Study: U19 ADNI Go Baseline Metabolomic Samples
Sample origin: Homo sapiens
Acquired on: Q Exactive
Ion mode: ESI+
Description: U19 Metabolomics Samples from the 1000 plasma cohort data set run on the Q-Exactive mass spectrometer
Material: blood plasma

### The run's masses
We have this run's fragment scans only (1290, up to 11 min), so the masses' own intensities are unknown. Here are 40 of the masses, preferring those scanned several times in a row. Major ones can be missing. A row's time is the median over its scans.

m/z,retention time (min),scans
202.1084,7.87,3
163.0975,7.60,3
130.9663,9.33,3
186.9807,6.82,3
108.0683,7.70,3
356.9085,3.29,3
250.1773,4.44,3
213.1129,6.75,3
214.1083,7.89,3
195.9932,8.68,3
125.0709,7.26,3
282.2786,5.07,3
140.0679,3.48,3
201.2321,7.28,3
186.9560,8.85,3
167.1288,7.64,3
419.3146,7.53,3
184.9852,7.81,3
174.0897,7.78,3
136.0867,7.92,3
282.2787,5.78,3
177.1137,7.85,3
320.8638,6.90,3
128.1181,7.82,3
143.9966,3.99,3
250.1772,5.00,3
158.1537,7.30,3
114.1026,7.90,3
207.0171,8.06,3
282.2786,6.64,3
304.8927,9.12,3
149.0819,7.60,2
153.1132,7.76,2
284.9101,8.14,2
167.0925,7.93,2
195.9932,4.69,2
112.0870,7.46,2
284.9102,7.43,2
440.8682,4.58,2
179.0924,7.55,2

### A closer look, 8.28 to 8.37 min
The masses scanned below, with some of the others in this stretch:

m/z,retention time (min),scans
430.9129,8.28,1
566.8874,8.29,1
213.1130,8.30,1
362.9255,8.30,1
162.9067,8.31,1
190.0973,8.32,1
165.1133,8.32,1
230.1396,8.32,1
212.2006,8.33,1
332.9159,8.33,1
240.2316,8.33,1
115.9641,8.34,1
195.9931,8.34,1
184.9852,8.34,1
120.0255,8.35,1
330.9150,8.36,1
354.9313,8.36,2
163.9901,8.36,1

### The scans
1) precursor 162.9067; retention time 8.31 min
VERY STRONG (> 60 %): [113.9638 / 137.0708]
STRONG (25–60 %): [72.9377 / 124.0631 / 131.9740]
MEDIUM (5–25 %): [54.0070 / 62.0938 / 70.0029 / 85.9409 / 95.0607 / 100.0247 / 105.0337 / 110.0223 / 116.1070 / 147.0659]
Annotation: Likely inorganic or metal-containing ion. This scan alone may not settle the call. (p = 0.78)

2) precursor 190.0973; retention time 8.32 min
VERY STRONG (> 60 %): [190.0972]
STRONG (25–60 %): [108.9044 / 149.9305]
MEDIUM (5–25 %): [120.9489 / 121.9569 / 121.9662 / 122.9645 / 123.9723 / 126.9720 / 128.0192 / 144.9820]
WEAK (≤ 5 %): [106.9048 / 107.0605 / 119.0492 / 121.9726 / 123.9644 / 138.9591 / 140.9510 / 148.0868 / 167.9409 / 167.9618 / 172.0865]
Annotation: Likely inorganic or metal-containing ion. This scan alone may not settle the call. (p = 0.78)

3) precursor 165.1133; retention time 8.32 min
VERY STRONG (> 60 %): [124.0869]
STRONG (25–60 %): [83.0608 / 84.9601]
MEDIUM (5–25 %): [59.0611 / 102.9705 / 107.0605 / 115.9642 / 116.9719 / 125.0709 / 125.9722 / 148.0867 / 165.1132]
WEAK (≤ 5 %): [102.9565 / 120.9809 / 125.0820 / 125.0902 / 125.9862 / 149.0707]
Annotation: The ion is C8H13N4+. This scan alone may not settle the call. (p = 0.98)

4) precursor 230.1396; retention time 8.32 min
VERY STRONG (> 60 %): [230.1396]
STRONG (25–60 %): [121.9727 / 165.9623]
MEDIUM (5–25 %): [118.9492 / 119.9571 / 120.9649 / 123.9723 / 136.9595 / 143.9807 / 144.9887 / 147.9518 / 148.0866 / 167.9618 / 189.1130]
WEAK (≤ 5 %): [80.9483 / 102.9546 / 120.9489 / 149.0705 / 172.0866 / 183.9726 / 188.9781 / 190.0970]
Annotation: Best ion formula, uncertain: C12H16N5+. This scan alone may not settle the call.

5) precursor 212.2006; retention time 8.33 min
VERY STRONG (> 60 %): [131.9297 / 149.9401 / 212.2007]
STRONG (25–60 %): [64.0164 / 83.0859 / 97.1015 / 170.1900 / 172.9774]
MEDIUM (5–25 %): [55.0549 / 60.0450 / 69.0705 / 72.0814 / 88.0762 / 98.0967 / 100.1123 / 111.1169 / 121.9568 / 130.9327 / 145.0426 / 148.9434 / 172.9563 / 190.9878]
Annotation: Best ion formula, uncertain: C13H26NO+.

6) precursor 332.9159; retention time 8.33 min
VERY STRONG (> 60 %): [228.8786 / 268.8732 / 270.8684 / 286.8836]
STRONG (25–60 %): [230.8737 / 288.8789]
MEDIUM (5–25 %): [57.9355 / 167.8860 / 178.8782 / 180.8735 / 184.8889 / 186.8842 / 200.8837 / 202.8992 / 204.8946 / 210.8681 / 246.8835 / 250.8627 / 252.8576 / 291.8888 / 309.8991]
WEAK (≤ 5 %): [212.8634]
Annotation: Likely inorganic or metal-containing ion. (p = 0.80)

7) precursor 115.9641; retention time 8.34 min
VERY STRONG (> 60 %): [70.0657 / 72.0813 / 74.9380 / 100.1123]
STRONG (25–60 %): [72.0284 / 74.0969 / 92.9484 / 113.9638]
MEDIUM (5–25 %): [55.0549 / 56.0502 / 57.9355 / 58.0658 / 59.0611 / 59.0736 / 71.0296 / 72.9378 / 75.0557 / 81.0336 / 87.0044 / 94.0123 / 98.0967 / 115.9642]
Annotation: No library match. Formula: undetermined.

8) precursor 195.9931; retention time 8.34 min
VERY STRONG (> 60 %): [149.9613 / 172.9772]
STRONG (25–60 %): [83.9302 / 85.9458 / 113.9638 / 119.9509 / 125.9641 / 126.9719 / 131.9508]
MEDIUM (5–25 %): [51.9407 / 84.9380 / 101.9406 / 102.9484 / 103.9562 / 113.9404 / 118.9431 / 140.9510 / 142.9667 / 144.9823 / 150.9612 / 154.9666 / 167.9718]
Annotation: Likely inorganic or metal-containing ion. (p = 0.80)

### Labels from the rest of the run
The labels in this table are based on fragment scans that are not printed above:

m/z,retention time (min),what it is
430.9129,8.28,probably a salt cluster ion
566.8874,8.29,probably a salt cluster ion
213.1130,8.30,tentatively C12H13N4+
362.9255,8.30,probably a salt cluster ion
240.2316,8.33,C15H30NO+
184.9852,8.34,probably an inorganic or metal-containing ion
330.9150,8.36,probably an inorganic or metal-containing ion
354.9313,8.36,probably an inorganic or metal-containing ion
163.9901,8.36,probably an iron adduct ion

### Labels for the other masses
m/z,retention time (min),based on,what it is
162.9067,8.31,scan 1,probably an inorganic or metal-containing ion
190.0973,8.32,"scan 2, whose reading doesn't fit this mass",unassigned
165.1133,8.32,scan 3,probably C8H13N4+
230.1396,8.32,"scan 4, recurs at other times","tentatively C12H16N5+ (perhaps background, or a peak's tail)"
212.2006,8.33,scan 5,tentatively C13H26NO+
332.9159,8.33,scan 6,probably an inorganic or metal-containing ion
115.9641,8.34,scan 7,unassigned
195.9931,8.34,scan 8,probably an inorganic or metal-containing ion
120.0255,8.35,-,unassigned